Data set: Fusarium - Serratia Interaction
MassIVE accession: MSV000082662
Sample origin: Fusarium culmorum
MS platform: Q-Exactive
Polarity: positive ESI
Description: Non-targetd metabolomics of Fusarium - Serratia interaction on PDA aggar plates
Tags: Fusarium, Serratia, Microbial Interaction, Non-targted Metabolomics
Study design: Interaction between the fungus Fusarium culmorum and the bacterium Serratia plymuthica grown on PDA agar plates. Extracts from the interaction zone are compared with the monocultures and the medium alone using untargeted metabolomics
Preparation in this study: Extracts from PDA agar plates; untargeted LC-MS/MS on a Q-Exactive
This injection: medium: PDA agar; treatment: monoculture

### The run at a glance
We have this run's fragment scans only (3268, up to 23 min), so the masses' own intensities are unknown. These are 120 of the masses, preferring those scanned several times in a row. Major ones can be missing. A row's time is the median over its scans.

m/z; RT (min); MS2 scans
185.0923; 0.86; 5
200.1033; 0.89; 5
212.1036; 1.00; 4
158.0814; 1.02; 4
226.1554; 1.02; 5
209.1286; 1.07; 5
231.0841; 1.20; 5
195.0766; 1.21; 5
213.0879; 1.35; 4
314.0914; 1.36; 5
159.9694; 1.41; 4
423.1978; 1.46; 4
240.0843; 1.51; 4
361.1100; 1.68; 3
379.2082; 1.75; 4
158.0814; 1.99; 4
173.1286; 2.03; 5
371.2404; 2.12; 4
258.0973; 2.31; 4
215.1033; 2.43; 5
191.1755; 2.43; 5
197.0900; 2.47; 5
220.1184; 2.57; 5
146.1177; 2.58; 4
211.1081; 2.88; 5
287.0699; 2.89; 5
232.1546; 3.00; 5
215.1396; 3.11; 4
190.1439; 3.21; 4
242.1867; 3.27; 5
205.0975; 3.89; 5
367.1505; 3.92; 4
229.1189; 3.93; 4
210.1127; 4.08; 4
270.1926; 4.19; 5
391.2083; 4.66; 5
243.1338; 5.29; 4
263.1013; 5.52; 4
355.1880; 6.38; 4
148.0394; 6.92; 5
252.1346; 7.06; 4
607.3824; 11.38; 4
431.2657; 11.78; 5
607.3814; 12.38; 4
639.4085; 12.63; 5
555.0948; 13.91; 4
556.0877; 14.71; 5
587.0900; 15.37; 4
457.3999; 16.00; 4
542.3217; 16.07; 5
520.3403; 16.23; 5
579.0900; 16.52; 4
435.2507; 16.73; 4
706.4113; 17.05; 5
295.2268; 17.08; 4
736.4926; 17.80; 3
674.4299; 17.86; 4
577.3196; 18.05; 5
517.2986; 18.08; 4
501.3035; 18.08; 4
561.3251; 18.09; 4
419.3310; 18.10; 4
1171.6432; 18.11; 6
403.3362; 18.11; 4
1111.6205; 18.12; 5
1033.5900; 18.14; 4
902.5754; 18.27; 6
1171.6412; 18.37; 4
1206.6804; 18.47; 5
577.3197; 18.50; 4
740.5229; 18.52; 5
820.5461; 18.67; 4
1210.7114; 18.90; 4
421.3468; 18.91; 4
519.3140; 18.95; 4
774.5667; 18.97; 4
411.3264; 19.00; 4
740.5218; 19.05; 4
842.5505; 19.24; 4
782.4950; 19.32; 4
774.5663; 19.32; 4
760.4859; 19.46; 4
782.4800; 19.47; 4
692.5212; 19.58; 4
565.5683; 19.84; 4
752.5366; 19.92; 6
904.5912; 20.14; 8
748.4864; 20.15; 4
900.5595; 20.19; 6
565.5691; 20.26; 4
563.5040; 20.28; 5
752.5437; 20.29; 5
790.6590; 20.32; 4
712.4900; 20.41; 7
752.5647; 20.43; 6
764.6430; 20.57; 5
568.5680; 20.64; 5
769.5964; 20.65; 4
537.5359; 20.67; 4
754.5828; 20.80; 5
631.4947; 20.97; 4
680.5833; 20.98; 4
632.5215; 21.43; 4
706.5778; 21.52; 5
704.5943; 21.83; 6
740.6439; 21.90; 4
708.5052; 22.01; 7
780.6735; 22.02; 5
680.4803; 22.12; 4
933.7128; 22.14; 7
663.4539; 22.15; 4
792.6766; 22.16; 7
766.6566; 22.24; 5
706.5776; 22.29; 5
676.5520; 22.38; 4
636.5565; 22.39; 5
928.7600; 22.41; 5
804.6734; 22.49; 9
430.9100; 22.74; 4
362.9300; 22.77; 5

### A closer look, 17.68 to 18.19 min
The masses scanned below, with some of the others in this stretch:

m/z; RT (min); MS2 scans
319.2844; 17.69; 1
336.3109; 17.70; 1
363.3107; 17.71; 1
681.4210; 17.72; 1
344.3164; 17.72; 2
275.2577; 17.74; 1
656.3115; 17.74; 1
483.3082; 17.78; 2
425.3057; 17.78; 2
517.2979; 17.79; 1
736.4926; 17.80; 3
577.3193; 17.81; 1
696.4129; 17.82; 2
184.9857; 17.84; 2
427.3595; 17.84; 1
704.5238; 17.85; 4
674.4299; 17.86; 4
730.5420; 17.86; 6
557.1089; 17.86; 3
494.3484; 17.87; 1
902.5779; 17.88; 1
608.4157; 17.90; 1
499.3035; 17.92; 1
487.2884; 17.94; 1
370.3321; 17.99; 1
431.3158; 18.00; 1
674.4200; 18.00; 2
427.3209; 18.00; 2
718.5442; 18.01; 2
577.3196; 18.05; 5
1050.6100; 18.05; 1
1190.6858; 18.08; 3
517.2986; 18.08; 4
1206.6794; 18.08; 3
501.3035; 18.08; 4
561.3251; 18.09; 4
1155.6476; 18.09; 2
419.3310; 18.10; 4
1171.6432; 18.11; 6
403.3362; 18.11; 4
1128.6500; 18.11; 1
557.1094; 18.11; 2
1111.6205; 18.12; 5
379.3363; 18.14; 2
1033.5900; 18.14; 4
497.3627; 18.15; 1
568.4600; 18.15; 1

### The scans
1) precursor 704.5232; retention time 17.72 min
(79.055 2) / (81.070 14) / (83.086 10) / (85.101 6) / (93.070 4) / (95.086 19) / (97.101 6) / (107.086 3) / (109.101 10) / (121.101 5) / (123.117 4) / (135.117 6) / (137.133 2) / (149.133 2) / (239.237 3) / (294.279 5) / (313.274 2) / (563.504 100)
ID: Lipid: PE 33:1 (C38H74NO8P, [M+H]+).
Annotated peaks: 81.070 = C6H9+; 83.086 = C6H11+; 85.101 = C6H13+; 95.086 = C7H11+; 97.101 = C7H13+; 109.101 = C8H13+; 121.101 = C9H13+; 123.117 = C9H15+; 135.117 = C10H15+; 294.279 = C19H36NO+; 563.504 = C36H67O4+

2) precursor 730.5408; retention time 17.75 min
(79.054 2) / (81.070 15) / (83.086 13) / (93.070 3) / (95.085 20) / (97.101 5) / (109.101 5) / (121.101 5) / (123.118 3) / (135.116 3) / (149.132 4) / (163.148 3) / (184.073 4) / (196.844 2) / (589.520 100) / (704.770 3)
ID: phosphatidylethanolamine; PE 35:2; C40H76NO8P; [M+H]+.
Annotated peaks: 81.070 = C6H9+; 83.086 = C6H11+; 95.085 = C7H11+; 97.101 = C7H13+; 109.101 = C8H13+; 121.101 = C9H13+; 589.520 = C38H69O4+

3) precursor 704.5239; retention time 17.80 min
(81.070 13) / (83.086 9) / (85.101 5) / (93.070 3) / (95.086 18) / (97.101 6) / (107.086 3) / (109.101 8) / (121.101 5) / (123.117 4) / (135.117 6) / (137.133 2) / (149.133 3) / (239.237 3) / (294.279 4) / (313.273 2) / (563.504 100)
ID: PE 33:1, C38H74NO8P, [M+H]+; phosphatidylethanolamine by its class-specific fragments.
Annotated peaks: 81.070 = C6H9+; 83.086 = C6H11+; 85.101 = C6H13+; 95.086 = C7H11+; 97.101 = C7H13+; 109.101 = C8H13+; 121.101 = C9H13+; 135.117 = C10H15+; 294.279 = C19H36NO+; 563.504 = C36H67O4+

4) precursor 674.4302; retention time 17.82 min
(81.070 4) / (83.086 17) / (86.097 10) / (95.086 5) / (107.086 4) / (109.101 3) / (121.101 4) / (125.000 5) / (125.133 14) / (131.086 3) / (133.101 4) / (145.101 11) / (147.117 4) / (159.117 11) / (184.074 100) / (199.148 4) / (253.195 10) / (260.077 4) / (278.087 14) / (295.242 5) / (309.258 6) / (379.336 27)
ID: Candidate ion formulas, none certain: C35H66NO7P2+, score 0.41. Small ions: 159.117 C12H15+, 145.101 C11H13+, 125.133 C9H17+, 95.086 C7H11+, 86.097 C5H12N+, 83.086 C6H11+.

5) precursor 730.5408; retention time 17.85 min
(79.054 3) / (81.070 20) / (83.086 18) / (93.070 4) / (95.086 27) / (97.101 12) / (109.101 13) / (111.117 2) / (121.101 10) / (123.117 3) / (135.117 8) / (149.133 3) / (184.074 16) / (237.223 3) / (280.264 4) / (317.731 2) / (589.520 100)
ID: Ion formula C40H77NO8P+; adduct and structure open. Likely class: Glycerophospholipids.
Annotated peaks: 81.070 = C6H9+; 83.086 = C6H11+; 95.086 = C7H11+; 97.101 = C7H13+; 109.101 = C8H13+; 121.101 = C9H13+; 135.117 = C10H15+; 184.074 = C5H15NO4P+; 280.264 = C18H34NO+; 589.520 = C38H69O4+

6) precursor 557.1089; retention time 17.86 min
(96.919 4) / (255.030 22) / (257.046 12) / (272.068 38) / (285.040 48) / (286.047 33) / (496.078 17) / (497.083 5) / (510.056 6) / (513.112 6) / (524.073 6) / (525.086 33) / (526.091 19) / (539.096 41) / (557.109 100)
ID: Likely formula C30H20O11 ([M+H]+, ion C30H21O11+).
Annotated peaks: 272.068 = C15H12O5+•; 285.040 = C15H9O6+; 286.047 = C15H10O6+•; 496.078 = C28H16O9+•; 524.073 = C29H16O10+•; 526.091 = C29H18O10+•; 539.096 = C30H19O10+ loss of H2O; 557.109 = precursor

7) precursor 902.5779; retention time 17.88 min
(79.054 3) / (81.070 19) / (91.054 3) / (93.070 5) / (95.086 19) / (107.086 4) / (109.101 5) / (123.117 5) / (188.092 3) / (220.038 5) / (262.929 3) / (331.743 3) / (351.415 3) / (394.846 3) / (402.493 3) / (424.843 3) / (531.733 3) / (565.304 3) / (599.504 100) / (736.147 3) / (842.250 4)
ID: Ion formula C47H85NO13P+; adduct and structure open. Likely class: Glycerophospholipids.
Annotated peaks: 81.070 = C6H9+; 93.070 = C7H9+; 95.086 = C7H11+; 107.086 = C8H11+; 109.101 = C8H13+; 123.117 = C9H15+; 599.504 = C39H67O4+

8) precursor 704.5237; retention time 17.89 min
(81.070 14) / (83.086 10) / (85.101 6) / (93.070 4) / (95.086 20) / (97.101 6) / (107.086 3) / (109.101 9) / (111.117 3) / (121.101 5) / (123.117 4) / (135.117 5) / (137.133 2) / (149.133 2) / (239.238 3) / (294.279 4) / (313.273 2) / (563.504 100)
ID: Fragments are those of a phosphatidylethanolamine. Mass fits PE 33:1, C38H74NO8P, as [M+H]+.
Annotated peaks: 81.070 = C6H9+; 83.086 = C6H11+; 85.101 = C6H13+; 95.086 = C7H11+; 97.101 = C7H13+; 109.101 = C8H13+; 121.101 = C9H13+; 123.117 = C9H15+; 135.117 = C10H15+; 294.279 = C19H36NO+; 563.504 = C36H67O4+

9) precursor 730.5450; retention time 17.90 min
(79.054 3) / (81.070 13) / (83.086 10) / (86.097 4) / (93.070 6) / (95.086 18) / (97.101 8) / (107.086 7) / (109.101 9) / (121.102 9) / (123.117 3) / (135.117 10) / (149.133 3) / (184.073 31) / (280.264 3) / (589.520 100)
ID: Small ions: 135.117 C10H15+, 121.102 C9H13+, 109.101 C8H13+, 107.086 C8H11+, 97.101 C7H13+, 95.086 C7H11+, 93.070 C7H9+, 83.086 C6H11+, 81.070 C6H9+.

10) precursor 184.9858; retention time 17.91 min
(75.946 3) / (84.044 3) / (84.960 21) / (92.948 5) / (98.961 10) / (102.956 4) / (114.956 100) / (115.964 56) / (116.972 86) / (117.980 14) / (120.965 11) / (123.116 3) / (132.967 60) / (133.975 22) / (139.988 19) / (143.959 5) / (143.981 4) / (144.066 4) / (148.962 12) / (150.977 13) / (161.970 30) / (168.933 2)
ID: Reads as inorganic or metal-containing ion.

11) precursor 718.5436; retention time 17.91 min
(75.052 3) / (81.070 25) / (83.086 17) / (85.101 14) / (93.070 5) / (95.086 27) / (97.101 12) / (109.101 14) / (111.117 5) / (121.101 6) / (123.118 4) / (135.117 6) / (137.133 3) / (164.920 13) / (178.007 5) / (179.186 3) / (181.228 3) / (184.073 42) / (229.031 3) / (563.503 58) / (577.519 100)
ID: Ion formula C39H77NO8P+; adduct and structure open. Likely class: Glycerophospholipids.
Annotated peaks: 81.070 = C6H9+; 83.086 = C6H11+; 85.101 = C6H13+; 93.070 = C7H9+; 95.086 = C7H11+; 97.101 = C7H13+; 109.101 = C8H13+; 111.117 = C8H15+; 121.101 = C9H13+; 123.118 = C9H15+; 135.117 = C10H15+; 184.073 = C5H15NO4P+; 563.503 = C36H67O4+; 577.519 = C37H69O4+

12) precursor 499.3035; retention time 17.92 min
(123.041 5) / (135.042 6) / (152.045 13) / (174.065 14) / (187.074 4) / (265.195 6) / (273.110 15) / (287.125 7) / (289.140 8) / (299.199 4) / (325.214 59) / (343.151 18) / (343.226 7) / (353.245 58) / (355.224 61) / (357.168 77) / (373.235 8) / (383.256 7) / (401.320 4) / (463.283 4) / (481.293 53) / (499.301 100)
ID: Likely formula C28H44O6 ([M+Na]+, ion C28H44NaO6+).
Annotated peaks: 123.041 = C5H8NaO2+; 135.042 = C6H8NaO2+; 174.065 = C9H11NaO2+•; 265.195 = C20H25+; 273.110 = C14H18NaO4+; 287.125 = C15H20NaO4+; 289.140 = C15H22NaO4+; 299.199 = C18H28NaO2+; 325.214 = C20H30NaO2+; 343.151 = C18H24NaO5+; 353.245 = C22H34NaO2+; 355.224 = C21H32NaO3+; 357.168 = C19H26NaO5+; 373.235 = C21H34NaO4+; 481.293 = C28H42NaO5+ loss of H2O; 499.301 = precursor

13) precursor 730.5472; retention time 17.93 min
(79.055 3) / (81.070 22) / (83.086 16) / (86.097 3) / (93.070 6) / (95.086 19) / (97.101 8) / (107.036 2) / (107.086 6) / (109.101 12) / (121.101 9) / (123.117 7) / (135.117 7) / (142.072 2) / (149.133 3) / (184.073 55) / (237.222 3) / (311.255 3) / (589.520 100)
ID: Small ions: 135.117 C10H15+, 123.117 C9H15+, 121.101 C9H13+, 109.101 C8H13+, 107.086 C8H11+, 97.101 C7H13+, 95.086 C7H11+, 93.070 C7H9+, 83.086 C6H11+, 81.070 C6H9+.

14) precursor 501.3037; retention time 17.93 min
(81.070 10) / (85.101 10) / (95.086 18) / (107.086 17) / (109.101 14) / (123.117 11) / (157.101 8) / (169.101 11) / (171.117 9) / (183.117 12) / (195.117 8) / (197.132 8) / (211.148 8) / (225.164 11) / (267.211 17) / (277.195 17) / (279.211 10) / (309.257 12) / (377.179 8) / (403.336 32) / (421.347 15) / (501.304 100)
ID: Candidate ion formulas, none certain: C30H45O4S+, score 0.31. Neutral losses: SO3 to 421.347. Small ions: 171.117 C13H15+, 169.101 C13H13+, 157.101 C12H13+, 123.117 C9H15+, 109.101 C8H13+, 107.086 C8H11+, 95.086 C7H11+, 85.101 C6H13+, 81.070 C6H9+.

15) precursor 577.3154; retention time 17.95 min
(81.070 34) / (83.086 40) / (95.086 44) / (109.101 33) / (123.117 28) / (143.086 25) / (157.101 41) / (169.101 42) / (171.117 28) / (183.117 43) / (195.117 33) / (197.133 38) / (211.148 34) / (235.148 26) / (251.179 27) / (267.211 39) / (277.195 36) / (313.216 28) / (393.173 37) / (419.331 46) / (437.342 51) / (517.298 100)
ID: Candidate ion formulas, none certain: C30H50NaO7S+, score 0.12. Small ions: 171.117 C13H15+, 169.101 C13H13+, 157.101 C12H13+, 143.086 C11H11+, 123.117 C9H15+, 109.101 C8H13+, 95.086 C7H11+, 83.086 C6H11+, 81.070 C6H9+.

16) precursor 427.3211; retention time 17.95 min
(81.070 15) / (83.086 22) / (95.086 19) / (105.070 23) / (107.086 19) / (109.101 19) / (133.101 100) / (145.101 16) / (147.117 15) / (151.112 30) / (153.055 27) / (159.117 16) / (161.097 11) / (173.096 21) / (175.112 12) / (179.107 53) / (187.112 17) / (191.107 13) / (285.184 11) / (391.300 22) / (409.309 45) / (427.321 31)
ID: Ion formula C28H43O3+; adduct and structure open. Likely class: Steroids and steroid derivatives.
Annotated peaks: 81.070 = C6H9+; 83.086 = C6H11+; 95.086 = C7H11+; 105.070 = C8H9+; 107.086 = C8H11+; 109.101 = C8H13+; 133.101 = C10H13+; 145.101 = C11H13+; 147.117 = C11H15+; 151.112 = C10H15O+; 153.055 = C8H9O3+; 159.117 = C12H15+; 161.097 = C11H13O+; 173.096 = C12H13O+; 175.112 = C12H15O+; 179.107 = C11H15O2+; 187.112 = C13H15O+; 191.107 = C12H15O2+; 285.184 = C19H25O2+; 391.300 = C28H39O+ loss of 2 H2O; 409.309 = C28H41O2+ loss of H2O; 427.321 = precursor

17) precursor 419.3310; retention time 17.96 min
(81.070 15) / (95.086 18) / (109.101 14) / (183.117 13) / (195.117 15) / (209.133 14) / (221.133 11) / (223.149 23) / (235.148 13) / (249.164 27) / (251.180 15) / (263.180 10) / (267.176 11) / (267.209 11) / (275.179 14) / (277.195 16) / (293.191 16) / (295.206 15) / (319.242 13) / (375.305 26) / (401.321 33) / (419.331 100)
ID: Ion formula C30H43O+; adduct and structure open.
Annotated peaks: 81.070 = C6H9+; 95.086 = C7H11+; 109.101 = C8H13+; 183.117 = C14H15+; 195.117 = C15H15+; 209.133 = C16H17+; 221.133 = C17H17+; 223.149 = C17H19+; 235.148 = C18H19+; 249.164 = C19H21+; 251.180 = C19H23+; 263.180 = C20H23+; 275.179 = C21H23+; 277.195 = C21H25+; 293.191 = C21H25O+; 295.206 = C21H27O+; 319.242 = C24H31+; 375.305 = C28H39+ loss of C2H4O; 401.321 = C30H41+ loss of H2O; 419.331 = precursor

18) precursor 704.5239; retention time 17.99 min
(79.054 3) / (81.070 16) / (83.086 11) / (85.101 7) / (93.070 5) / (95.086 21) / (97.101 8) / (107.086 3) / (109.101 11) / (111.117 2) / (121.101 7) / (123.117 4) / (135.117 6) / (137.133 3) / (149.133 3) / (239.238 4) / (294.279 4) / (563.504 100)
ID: phosphatidylethanolamine; PE 33:1; C38H74NO8P; [M+H]+.
Annotated peaks: 81.070 = C6H9+; 83.086 = C6H11+; 85.101 = C6H13+; 93.070 = C7H9+; 95.086 = C7H11+; 97.101 = C7H13+; 109.101 = C8H13+; 121.101 = C9H13+; 123.117 = C9H15+; 135.117 = C10H15+; 294.279 = C19H36NO+; 563.504 = C36H67O4+

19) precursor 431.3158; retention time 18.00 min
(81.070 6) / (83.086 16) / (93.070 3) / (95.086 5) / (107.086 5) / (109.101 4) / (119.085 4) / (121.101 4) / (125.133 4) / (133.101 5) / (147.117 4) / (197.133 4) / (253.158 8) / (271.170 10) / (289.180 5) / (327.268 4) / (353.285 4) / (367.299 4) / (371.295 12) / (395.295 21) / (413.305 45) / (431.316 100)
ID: Ion formula C27H43O4+; adduct and structure open.
Annotated peaks: 81.070 = C6H9+; 83.086 = C6H11+; 93.070 = C7H9+; 95.086 = C7H11+; 107.086 = C8H11+; 109.101 = C8H13+; 119.085 = C9H11+; 121.101 = C9H13+; 125.133 = C9H17+; 133.101 = C10H13+; 147.117 = C11H15+; 197.133 = C15H17+; 271.170 = C18H23O2+; 289.180 = C18H25O3+; 327.268 = C23H35O+; 353.285 = C25H37O+ loss of C2H6O3; 367.299 = C26H39O+ loss of CH2O2 + H2O; 371.295 = C25H39O2+ loss of C2H4O2; 395.295 = C27H39O2+ loss of 2 H2O; 413.305 = C27H41O3+ loss of H2O; 431.316 = precursor

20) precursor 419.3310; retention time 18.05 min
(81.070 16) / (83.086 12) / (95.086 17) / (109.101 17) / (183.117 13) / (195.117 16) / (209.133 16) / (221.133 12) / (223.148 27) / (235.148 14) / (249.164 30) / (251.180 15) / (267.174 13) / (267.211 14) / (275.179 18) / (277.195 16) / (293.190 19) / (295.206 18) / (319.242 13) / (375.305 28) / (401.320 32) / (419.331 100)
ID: Ion formula C30H43O+; adduct and structure open.
Annotated peaks: 81.070 = C6H9+; 83.086 = C6H11+; 95.086 = C7H11+; 109.101 = C8H13+; 183.117 = C14H15+; 195.117 = C15H15+; 209.133 = C16H17+; 221.133 = C17H17+; 223.148 = C17H19+; 235.148 = C18H19+; 249.164 = C19H21+; 251.180 = C19H23+; 267.174 = C19H23O+; 267.211 = C20H27+; 275.179 = C21H23+; 277.195 = C21H25+; 293.190 = C21H25O+; 295.206 = C21H27O+; 319.242 = C24H31+; 375.305 = C28H39+ loss of C2H4O; 401.320 = C30H41+ loss of H2O; 419.331 = precursor

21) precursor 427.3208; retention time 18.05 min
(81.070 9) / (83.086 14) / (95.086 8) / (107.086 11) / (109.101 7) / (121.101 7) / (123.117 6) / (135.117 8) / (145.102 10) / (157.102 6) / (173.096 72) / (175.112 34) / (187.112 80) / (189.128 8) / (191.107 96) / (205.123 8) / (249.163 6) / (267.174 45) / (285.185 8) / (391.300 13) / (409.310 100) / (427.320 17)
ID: Ion formula C28H43O3+; adduct and structure open.
Annotated peaks: 81.070 = C6H9+; 83.086 = C6H11+; 95.086 = C7H11+; 107.086 = C8H11+; 109.101 = C8H13+; 121.101 = C9H13+; 123.117 = C9H15+; 135.117 = C10H15+; 145.102 = C11H13+; 157.102 = C12H13+; 173.096 = C12H13O+; 175.112 = C12H15O+; 187.112 = C13H15O+; 189.128 = C13H17O+; 191.107 = C12H15O2+; 205.123 = C13H17O2+; 267.174 = C19H23O+; 285.185 = C19H25O2+; 391.300 = C28H39O+ loss of 2 H2O; 409.310 = C28H41O2+ loss of H2O; 427.320 = precursor

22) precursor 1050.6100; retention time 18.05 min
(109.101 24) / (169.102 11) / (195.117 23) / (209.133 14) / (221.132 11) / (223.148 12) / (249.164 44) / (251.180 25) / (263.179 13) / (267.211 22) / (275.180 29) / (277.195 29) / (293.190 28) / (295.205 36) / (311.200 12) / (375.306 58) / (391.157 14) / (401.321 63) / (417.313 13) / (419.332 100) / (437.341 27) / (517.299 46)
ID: Small ions: 169.102 C13H13+, 109.101 C8H13+.

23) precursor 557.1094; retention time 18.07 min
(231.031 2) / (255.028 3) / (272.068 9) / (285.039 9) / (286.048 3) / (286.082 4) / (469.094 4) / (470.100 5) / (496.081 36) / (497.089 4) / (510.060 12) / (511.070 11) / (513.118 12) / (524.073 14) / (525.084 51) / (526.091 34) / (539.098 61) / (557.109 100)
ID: Ion formula C30H21O11+; adduct and structure open.
Annotated peaks: 272.068 = C15H12O5+•; 285.039 = C15H9O6+; 469.094 = C27H17O8+ loss of C3H4O3; 496.081 = C28H16O9+•; 497.089 = C28H17O9+ loss of C2H4O2; 513.118 = C29H21O9+ loss of CO2; 524.073 = C29H16O10+•; 525.084 = C29H17O10+ loss of CH4O; 526.091 = C29H18O10+•; 539.098 = C30H19O10+ loss of H2O; 557.109 = precursor

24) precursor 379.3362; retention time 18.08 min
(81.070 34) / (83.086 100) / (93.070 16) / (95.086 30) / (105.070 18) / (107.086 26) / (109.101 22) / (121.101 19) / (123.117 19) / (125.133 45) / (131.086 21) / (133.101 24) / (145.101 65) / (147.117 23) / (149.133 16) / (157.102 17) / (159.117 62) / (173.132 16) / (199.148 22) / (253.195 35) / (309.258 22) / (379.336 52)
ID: Ion formula C28H43+; adduct and structure open. Likely class: Steroids and steroid derivatives.
Annotated peaks: 81.070 = C6H9+; 83.086 = C6H11+; 93.070 = C7H9+; 95.086 = C7H11+; 105.070 = C8H9+; 107.086 = C8H11+; 109.101 = C8H13+; 121.101 = C9H13+; 123.117 = C9H15+; 125.133 = C9H17+; 131.086 = C10H11+; 133.101 = C10H13+; 145.101 = C11H13+; 147.117 = C11H15+; 149.133 = C11H17+; 157.102 = C12H13+; 159.117 = C12H15+; 173.132 = C13H17+; 199.148 = C15H19+; 253.195 = C19H25+; 309.258 = C23H33+ loss of C5H10; 379.336 = precursor
Chance of each structure: Ergosterol, CC(C)C(C)C=CC(C)C1CCC2C3=CC=C4CC(O)CCC4(C)C3CCC21C as [M+H-H2O]+ 0.26; CC(C)C(C)C=CC(C)C1CCC2C3C(O)C=C4CC(O)CCC4(C)C3CCC12C as [M+H-2H2O]+ 0.08; CC1=C(C=CC2=CCCC3(C)C2CCC3C(C)C=CC(C)C(C)C)CC(O)CC1 as [M+H-H2O]+ 0.04; ergosta-7,22-diene-3beta,6beta-diol, CC(C)C(C)C=CC(C)C1CCC2C3=CC(O)C4CC(O)CCC4(C)C3CCC21C as [M+H-2H2O]+ 0.03; other 0.59

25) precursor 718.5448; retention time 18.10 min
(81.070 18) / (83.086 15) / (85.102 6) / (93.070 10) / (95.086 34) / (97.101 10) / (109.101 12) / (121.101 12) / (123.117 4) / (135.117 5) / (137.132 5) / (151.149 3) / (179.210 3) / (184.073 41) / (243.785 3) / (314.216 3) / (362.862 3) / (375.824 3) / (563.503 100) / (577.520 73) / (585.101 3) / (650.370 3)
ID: Small ions: 137.132 C10H17+, 135.117 C10H15+, 121.101 C9H13+, 109.101 C8H13+, 97.101 C7H13+, 95.086 C7H11+, 93.070 C7H9+, 85.102 C6H13+, 83.086 C6H11+, 81.070 C6H9+.

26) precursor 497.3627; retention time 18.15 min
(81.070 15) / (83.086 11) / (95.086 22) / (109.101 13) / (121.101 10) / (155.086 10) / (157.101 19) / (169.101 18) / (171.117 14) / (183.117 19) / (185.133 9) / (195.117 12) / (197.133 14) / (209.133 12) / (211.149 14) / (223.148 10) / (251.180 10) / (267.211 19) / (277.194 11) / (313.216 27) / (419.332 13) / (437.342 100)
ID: Ion formula C32H49O4+; adduct and structure open.
Annotated peaks: 81.070 = C6H9+; 83.086 = C6H11+; 95.086 = C7H11+; 109.101 = C8H13+; 121.101 = C9H13+; 155.086 = C12H11+; 157.101 = C12H13+; 169.101 = C13H13+; 171.117 = C13H15+; 183.117 = C14H15+; 185.133 = C14H17+; 195.117 = C15H15+; 197.133 = C15H17+; 209.133 = C16H17+; 211.149 = C16H19+; 223.148 = C17H19+; 251.180 = C19H23+; 267.211 = C20H27+; 277.194 = C21H25+; 313.216 = C21H29O2+; 419.332 = C30H43O+ loss of C2H6O3; 437.342 = C30H45O2+ loss of C2H4O2

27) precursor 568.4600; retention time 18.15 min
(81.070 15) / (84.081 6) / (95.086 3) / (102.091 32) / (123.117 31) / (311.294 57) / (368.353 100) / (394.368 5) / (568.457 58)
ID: Likely formula C33H61NO6 ([M+H]+, ion C33H62NO6+). Likely class: Fatty Acyls.
Annotated peaks: 81.070 = C6H9+; 84.081 = C5H10N+; 102.091 = C5H12NO+; 123.117 = C9H15+; 311.294 = C20H39O2+; 368.353 = C23H46NO2+; 394.368 = C25H48NO2+; 568.457 = precursor
Chance of each structure for C33H61NO6 [M+H]+: CCCCCCCCCCCCCCCCCC(=O)OCCN1C(C)(C)CC(OC(=O)CCC(=O)O)CC1(C)C (in silico) 0.22; other 0.78

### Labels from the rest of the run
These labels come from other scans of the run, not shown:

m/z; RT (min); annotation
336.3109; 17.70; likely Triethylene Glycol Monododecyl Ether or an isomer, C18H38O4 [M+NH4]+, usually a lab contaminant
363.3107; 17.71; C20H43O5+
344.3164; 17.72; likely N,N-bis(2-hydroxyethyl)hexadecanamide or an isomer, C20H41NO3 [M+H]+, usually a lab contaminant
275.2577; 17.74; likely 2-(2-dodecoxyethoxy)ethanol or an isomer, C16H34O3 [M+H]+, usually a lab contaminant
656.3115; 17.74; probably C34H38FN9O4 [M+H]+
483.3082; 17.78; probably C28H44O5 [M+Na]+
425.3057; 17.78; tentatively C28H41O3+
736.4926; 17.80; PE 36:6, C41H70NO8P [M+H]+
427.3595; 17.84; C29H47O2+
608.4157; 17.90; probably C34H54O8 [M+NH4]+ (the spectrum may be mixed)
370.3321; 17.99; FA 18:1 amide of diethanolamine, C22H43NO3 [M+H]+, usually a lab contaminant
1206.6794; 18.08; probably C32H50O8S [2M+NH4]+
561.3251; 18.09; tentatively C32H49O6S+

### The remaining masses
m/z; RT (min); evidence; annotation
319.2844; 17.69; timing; probably [M+H]+ of the molecule that gives 336.3109 (likely Triethylene Glycol Monododecyl Ether or an isomer), usually a lab contaminant
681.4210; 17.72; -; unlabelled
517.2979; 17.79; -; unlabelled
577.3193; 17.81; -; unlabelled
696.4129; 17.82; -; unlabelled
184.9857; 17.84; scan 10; probably an inorganic or metal-containing ion
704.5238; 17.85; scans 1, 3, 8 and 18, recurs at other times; PE 33:1, C38H74NO8P [M+H]+ (perhaps background, or a peak's tail)
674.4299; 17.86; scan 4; unlabelled
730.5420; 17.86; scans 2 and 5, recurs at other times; PE 35:2, C40H76NO8P [M+H]+ (perhaps background, or a peak's tail)
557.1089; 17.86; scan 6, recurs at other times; probably C30H20O11 [M+H]+ (perhaps background, or a peak's tail)
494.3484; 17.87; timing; probably [M+NH4]+ of the molecule that gives 499.3035 (C28H44O6)
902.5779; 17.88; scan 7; C47H85NO13P+
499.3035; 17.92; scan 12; probably C28H44O6 [M+Na]+
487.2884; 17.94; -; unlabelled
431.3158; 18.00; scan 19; C27H43O4+
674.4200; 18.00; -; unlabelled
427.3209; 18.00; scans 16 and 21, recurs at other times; C28H43O3+ (perhaps background, or a peak's tail)
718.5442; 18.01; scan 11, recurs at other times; C39H77NO8P+ (perhaps background, or a peak's tail)
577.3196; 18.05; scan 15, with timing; probably [M+H-H2O]+ of the molecule that gives 1206.6794 (C32H50O8S)
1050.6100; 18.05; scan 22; unlabelled
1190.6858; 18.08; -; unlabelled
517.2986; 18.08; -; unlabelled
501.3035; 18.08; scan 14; unlabelled
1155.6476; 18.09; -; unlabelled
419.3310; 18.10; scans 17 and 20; C30H43O+
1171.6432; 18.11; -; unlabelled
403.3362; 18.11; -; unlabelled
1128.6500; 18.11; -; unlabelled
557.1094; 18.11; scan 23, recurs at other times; C30H21O11+ (perhaps background, or a peak's tail)
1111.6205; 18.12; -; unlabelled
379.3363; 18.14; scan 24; C28H43+
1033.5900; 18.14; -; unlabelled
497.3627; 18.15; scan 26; C32H49O4+
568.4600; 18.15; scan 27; probably C33H61NO6 [M+H]+

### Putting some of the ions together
- At 17.70 min, 2 masses probably come from one molecule, likely Triethylene Glycol Monododecyl Ether or an isomer (C18H38O4), usually a lab contaminant: 336.3109 [M+NH4]+ and 319.2844 [M+H]+.
- At 17.92 min, 2 masses probably come from one molecule, C28H44O6: 499.3035 [M+Na]+ and 494.3484 [M+NH4]+.
- At 18.08 min, 2 masses probably come from one molecule, C32H50O8S: 1206.6794 [2M+NH4]+ and 577.3196 [M+H-H2O]+.